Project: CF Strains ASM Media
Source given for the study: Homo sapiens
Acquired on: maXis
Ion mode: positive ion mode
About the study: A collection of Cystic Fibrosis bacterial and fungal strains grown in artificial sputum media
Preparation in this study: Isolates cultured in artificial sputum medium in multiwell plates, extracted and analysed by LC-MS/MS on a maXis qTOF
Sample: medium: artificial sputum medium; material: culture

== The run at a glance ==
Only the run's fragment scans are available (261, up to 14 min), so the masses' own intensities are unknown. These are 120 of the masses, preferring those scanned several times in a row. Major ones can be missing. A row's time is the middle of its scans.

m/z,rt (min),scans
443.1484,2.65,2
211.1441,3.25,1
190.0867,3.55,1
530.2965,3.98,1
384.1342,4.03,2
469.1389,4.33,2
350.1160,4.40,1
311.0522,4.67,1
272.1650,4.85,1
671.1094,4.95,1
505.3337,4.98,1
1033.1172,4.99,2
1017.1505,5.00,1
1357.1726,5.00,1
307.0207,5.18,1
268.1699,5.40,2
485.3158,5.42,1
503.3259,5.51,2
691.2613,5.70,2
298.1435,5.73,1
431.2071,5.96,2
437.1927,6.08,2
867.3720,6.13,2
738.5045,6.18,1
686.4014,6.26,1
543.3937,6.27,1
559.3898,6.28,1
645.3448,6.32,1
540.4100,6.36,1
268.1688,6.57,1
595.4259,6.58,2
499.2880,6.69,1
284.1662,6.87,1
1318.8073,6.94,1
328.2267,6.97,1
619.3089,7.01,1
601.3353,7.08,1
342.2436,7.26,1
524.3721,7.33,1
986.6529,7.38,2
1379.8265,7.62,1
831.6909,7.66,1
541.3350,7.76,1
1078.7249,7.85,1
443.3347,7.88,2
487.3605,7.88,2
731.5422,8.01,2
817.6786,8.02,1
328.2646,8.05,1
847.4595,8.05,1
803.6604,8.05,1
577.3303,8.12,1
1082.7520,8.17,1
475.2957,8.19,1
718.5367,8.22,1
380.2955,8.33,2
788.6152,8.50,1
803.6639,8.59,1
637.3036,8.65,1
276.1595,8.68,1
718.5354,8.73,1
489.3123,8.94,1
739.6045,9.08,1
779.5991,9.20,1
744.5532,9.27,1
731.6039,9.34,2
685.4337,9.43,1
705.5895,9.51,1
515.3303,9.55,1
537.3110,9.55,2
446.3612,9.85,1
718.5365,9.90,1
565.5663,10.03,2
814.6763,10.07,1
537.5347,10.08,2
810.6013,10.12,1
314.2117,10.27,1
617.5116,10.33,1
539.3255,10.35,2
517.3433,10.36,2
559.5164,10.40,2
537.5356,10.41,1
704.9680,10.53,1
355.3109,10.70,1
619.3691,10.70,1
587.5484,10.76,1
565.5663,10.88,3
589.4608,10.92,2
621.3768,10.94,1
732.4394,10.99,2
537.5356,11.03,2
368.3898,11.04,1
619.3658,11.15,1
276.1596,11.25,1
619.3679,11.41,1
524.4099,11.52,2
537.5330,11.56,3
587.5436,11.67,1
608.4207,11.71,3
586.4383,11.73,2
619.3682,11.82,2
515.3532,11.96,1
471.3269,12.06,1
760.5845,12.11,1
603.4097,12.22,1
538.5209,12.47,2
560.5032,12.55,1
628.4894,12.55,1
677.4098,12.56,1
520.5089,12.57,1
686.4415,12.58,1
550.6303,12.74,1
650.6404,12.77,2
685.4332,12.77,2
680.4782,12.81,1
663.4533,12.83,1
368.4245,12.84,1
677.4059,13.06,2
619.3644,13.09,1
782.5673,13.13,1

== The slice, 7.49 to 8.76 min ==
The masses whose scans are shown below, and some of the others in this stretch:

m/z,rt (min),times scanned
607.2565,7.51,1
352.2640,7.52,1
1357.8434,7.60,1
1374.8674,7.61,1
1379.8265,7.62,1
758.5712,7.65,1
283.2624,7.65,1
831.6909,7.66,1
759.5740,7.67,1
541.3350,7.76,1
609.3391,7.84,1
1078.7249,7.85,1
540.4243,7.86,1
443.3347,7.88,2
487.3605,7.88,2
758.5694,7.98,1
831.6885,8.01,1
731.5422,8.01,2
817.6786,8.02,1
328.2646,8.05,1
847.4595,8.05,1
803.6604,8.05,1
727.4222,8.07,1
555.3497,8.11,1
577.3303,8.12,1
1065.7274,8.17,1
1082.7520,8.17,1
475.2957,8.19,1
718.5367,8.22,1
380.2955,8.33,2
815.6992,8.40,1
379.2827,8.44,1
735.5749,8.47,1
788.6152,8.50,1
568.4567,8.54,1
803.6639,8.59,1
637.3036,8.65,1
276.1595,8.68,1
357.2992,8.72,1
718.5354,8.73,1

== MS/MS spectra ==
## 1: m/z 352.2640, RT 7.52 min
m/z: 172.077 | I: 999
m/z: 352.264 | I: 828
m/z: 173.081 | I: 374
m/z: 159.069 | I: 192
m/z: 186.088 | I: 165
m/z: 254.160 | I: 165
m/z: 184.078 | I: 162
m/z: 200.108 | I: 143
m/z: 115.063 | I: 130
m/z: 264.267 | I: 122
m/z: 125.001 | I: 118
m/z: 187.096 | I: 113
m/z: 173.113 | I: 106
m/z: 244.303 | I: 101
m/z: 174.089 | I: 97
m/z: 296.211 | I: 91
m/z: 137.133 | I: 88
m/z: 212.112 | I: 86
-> The ion is C24H34NO+.

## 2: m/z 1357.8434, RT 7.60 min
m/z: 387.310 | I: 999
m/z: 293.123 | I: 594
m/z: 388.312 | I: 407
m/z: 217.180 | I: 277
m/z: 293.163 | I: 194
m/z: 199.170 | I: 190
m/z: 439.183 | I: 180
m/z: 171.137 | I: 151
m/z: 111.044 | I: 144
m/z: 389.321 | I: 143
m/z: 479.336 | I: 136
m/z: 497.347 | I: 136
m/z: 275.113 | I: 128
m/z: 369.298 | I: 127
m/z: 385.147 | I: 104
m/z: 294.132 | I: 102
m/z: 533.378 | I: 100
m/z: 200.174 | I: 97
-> Best ion formula, uncertain: C68H125O26+.
Possible structures for C34H62O13 [2M+H]+ (probability): CCCCCCCCCC(CC(=O)OC(CCCCCCC)CC(=O)O)OC1OC(C)C(O)C(O)C1OC1OC(C)C(O)C(O)C1O 10%; CCCCCCCCCC(CC(=O)O)OC(=O)CC(CCCCCCC)OC1OC(C)C(O)C(O)C1OC1OC(C)C(O)C(O)C1O 7%; something else 83%

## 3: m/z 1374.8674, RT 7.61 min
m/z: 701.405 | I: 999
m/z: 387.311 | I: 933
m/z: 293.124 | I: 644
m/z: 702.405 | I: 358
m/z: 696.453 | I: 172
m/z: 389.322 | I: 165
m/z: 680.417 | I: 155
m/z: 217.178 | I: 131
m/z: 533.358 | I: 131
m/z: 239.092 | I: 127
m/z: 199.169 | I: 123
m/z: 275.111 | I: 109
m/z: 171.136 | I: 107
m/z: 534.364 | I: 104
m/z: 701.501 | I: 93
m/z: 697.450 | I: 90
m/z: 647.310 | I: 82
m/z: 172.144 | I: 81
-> The ion is C68H128NO26+. Another ion of the same compound would help confirm this.

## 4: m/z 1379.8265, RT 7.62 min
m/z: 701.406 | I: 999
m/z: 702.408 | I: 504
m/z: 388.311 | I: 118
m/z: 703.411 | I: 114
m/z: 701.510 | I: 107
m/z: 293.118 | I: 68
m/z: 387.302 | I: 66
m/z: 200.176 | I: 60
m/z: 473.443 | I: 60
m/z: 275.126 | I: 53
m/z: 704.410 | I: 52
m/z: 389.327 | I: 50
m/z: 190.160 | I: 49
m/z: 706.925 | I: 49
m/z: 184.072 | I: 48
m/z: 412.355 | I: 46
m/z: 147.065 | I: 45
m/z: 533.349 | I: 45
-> The ion is C68H124NaO26+. Another ion of the same compound would help confirm this. Some main peaks are unassigned, so the spectrum may be mixed.

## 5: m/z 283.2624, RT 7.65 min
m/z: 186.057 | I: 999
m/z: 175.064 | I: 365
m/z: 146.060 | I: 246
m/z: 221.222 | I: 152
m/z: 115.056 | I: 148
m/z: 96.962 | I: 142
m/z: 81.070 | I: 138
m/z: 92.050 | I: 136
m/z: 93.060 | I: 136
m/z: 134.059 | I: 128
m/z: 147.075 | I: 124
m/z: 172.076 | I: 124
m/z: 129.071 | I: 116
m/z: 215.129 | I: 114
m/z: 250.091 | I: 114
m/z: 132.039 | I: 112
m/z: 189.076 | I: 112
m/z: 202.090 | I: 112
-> Best ion formula, uncertain: C18H35O2+. This scan alone may not settle the call. Some main peaks are unassigned, so the spectrum may be mixed.

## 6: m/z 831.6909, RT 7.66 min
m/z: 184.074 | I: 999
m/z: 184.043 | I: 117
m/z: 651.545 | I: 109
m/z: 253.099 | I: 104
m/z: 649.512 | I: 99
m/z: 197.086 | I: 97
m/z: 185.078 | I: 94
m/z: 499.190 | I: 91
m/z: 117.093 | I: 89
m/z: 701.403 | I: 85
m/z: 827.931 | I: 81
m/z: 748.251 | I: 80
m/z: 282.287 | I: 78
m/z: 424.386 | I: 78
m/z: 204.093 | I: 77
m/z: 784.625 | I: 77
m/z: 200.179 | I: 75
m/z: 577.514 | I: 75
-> Best ion formula, uncertain: C47H96N2O7P+. This scan alone may not settle the call.

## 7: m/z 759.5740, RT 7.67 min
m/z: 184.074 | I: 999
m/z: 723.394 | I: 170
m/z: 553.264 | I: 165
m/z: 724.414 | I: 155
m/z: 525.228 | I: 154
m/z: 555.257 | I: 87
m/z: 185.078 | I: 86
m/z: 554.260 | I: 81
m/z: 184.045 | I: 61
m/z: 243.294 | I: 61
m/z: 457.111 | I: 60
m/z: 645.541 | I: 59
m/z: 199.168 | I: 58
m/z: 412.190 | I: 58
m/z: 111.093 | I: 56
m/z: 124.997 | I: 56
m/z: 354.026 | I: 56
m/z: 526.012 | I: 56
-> A weak lead: PC 34:2, C42H80NO8P, [M+H]+. What was isolated is the M+1 isotope of that ion.

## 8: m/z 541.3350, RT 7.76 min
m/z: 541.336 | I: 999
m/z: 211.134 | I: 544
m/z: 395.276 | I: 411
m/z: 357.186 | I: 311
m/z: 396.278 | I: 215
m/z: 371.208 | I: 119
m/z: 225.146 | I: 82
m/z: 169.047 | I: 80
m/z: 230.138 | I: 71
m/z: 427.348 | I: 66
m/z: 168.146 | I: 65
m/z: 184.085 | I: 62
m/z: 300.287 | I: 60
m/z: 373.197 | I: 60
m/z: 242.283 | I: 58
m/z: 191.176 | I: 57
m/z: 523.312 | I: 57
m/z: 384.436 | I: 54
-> Mass differences fit C6H10O4 to 395.276. Best ion formula, uncertain: C27H50NaO9+.
Possible structures for C27H50O9 [M+Na]+ (probability): CCCCCCCC(COC1OC(C)C(O)C(O)C1O)CC(=O)OC(CCCCCCC)CC(=O)O 15%; CCCCCCCC(CC(=O)OC(CCCCCCC)CC(=O)O)OCC1OC(C)C(O)C(O)C1O 4%; CCCCCCCCC(CC(=O)OC(CCCCCCC)CC(=O)O)OC1OC(C)C(O)C(O)C1O 4%; something else 77%

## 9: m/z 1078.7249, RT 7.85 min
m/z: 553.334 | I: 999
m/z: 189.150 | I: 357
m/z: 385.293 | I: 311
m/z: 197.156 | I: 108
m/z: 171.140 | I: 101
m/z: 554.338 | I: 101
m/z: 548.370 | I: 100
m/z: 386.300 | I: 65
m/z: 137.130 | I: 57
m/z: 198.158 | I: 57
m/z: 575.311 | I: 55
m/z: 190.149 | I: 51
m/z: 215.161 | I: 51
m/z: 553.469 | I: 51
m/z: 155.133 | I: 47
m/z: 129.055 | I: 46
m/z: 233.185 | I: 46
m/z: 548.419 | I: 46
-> Best ion formula, uncertain: C56H104NO18+. Another ion of the same compound would help confirm this. Some main peaks are unassigned, so the spectrum may be mixed.

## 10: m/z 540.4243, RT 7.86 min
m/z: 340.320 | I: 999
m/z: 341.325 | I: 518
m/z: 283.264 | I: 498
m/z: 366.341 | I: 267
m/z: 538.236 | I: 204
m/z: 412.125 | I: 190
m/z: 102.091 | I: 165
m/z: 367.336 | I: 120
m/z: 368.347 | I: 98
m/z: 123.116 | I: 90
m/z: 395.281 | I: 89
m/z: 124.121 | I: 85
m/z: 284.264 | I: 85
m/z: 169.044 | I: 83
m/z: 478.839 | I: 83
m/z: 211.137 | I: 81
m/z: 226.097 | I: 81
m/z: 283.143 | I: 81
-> Best ion formula, uncertain: C31H58NO6+.

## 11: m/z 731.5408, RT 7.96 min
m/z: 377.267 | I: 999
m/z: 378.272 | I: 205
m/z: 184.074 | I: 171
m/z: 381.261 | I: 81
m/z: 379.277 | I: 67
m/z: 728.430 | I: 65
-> The ion is C42H76NaO8+.

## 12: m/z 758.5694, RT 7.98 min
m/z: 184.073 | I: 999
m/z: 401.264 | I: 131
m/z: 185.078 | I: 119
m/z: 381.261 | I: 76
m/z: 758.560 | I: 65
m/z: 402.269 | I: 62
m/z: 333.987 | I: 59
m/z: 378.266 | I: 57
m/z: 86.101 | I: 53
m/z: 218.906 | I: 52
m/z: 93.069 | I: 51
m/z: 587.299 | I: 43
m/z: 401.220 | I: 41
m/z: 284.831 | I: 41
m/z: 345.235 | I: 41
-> phosphatidylcholine; PC 34:2; C42H80NO8P; [M+H]+.

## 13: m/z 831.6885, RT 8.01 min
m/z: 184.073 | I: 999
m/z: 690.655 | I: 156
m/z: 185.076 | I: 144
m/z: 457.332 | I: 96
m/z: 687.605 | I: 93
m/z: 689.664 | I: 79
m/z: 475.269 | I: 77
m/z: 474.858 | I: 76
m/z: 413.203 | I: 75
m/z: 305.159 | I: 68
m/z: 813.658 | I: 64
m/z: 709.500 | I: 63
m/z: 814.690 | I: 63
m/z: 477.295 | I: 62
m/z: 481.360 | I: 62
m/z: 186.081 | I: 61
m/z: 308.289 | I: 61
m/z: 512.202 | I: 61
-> Best ion formula, uncertain: C47H96N2O7P+. This scan alone may not settle the call.

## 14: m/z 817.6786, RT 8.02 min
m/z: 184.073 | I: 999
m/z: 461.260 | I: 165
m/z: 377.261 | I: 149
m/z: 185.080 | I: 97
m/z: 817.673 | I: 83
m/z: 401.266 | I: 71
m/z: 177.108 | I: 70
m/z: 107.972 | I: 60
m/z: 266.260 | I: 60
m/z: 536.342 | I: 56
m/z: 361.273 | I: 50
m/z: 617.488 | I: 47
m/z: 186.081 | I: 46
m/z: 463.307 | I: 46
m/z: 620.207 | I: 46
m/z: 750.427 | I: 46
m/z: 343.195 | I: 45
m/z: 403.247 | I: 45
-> A weak lead: PC O-38:2, C46H90NO7P, [M+NH4]+.

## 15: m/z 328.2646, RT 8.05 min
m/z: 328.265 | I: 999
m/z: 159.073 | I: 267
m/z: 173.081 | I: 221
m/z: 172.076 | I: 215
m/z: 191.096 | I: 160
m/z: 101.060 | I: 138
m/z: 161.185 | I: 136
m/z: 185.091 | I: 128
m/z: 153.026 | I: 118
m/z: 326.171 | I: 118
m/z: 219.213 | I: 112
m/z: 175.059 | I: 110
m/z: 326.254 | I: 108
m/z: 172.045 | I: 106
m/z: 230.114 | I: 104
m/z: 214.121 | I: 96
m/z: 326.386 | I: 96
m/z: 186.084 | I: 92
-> The ion is C22H34NO+. This scan alone may not settle the call. Some main peaks are unassigned, so the spectrum may be mixed.

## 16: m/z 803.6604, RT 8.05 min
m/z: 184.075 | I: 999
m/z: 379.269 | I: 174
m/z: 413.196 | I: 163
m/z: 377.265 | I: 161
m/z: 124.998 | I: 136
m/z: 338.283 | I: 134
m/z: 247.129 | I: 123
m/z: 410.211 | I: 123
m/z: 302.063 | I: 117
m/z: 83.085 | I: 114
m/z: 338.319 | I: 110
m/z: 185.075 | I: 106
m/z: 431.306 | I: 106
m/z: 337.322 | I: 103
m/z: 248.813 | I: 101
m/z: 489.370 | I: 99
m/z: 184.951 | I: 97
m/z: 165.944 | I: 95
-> Likely formula C45H91N2O7P ([M+H]+, ion C45H92N2O7P+). This scan alone may not settle the call.

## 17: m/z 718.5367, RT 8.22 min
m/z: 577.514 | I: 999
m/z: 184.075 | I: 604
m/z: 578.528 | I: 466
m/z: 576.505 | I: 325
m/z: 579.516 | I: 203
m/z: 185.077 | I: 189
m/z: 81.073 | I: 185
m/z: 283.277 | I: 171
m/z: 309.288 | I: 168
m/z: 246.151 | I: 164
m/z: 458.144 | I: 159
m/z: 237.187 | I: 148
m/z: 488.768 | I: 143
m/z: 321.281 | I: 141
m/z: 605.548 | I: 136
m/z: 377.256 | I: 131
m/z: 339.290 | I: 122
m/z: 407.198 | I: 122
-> The ion is C39H77NO8P+. Likely class: Glycerophospholipids.

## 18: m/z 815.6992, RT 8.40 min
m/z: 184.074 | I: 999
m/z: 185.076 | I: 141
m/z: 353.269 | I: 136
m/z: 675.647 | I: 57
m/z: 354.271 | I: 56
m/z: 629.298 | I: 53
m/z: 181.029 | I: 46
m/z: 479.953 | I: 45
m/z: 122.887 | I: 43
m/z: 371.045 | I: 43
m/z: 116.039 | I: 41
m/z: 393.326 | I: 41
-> sphingomyelin; SM 42:1;O2; C47H95N2O6P; [M+H]+.

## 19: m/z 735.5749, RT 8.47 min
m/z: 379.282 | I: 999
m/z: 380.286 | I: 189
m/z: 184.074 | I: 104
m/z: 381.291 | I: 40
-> The ion is C42H80NaO8+. Likely class: Glycerolipids.

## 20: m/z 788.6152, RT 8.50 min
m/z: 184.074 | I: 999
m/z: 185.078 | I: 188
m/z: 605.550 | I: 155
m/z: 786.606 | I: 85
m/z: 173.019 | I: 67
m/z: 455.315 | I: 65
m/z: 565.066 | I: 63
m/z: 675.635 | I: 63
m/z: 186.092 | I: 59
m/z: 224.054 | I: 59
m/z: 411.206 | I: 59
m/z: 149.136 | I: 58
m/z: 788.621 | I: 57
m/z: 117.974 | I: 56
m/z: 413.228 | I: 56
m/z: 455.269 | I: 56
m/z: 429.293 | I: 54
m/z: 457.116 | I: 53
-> Fragments are those of a phosphatidylcholine. Mass fits PC 36:1, C44H86NO8P, as [M+H]+. Only the total of carbons and double bonds is known.

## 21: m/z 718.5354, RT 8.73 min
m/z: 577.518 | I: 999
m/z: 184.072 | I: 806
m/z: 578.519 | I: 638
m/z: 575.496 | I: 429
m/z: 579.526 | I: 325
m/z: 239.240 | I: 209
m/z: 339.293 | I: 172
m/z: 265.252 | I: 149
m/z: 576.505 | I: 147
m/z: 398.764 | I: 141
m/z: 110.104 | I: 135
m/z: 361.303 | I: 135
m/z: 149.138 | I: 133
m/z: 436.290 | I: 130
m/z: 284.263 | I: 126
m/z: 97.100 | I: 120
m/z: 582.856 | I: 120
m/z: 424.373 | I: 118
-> The ion is C39H77NO8P+. Likely class: Glycerophospholipids.

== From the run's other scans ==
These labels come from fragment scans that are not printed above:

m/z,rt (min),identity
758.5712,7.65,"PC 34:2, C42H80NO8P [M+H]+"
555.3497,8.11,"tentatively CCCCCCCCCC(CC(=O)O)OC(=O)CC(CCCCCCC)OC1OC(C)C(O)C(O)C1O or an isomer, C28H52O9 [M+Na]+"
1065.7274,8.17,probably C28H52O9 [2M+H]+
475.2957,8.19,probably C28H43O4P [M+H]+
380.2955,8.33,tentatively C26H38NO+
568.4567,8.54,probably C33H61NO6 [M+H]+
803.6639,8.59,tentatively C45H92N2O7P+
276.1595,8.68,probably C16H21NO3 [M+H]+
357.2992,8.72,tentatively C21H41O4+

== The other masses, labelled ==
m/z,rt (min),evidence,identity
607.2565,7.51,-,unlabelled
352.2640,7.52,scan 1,probably C24H34NO+
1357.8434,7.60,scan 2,tentatively C68H125O26+
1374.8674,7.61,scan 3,probably C68H128NO26+
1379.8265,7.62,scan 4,probably C68H124NaO26+ (the spectrum may be mixed)
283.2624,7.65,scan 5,tentatively C18H35O2+ (the spectrum may be mixed)
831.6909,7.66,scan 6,tentatively C47H96N2O7P+
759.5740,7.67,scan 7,perhaps an isotope peak of C42H81NO8P+
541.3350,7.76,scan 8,tentatively C27H50NaO9+
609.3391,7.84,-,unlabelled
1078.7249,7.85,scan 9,tentatively C56H104NO18+ (the spectrum may be mixed)
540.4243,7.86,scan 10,tentatively C31H58NO6+
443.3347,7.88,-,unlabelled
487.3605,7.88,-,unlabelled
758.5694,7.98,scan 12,"PC 34:2, C42H80NO8P [M+H]+"
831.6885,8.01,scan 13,tentatively C47H96N2O7P+
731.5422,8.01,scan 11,C42H76NaO8+
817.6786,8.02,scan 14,"tentatively PC O-38:2, C46H90NO7P [M+NH4]+"
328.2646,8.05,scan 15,probably C22H34NO+ (the spectrum may be mixed)
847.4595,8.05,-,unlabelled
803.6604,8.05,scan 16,probably C45H91N2O7P [M+H]+
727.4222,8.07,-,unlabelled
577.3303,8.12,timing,probably [M+2Na-H]+ of the molecule that gives 555.3497 (C28H52O9)
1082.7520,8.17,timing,probably [2M+NH4]+ of the molecule that gives 555.3497 (C28H52O9)
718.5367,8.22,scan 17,C39H77NO8P+
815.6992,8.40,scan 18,"SM 42:1;O2, C47H95N2O6P [M+H]+"
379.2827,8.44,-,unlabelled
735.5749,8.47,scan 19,C42H80NaO8+
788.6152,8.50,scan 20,"PC 36:1, C44H86NO8P [M+H]+"
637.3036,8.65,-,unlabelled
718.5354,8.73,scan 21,C39H77NO8P+

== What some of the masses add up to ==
- At 8.11 min, 3 masses probably come from one molecule, tentatively CCCCCCCCCC(CC(=O)O)OC(=O)CC(CCCCCCC)OC1OC(C)C(O)C(O)C1O or an isomer (C28H52O9): 555.3497 [M+Na]+, 577.3303 [M+2Na-H]+ and 1082.7520 [2M+NH4]+.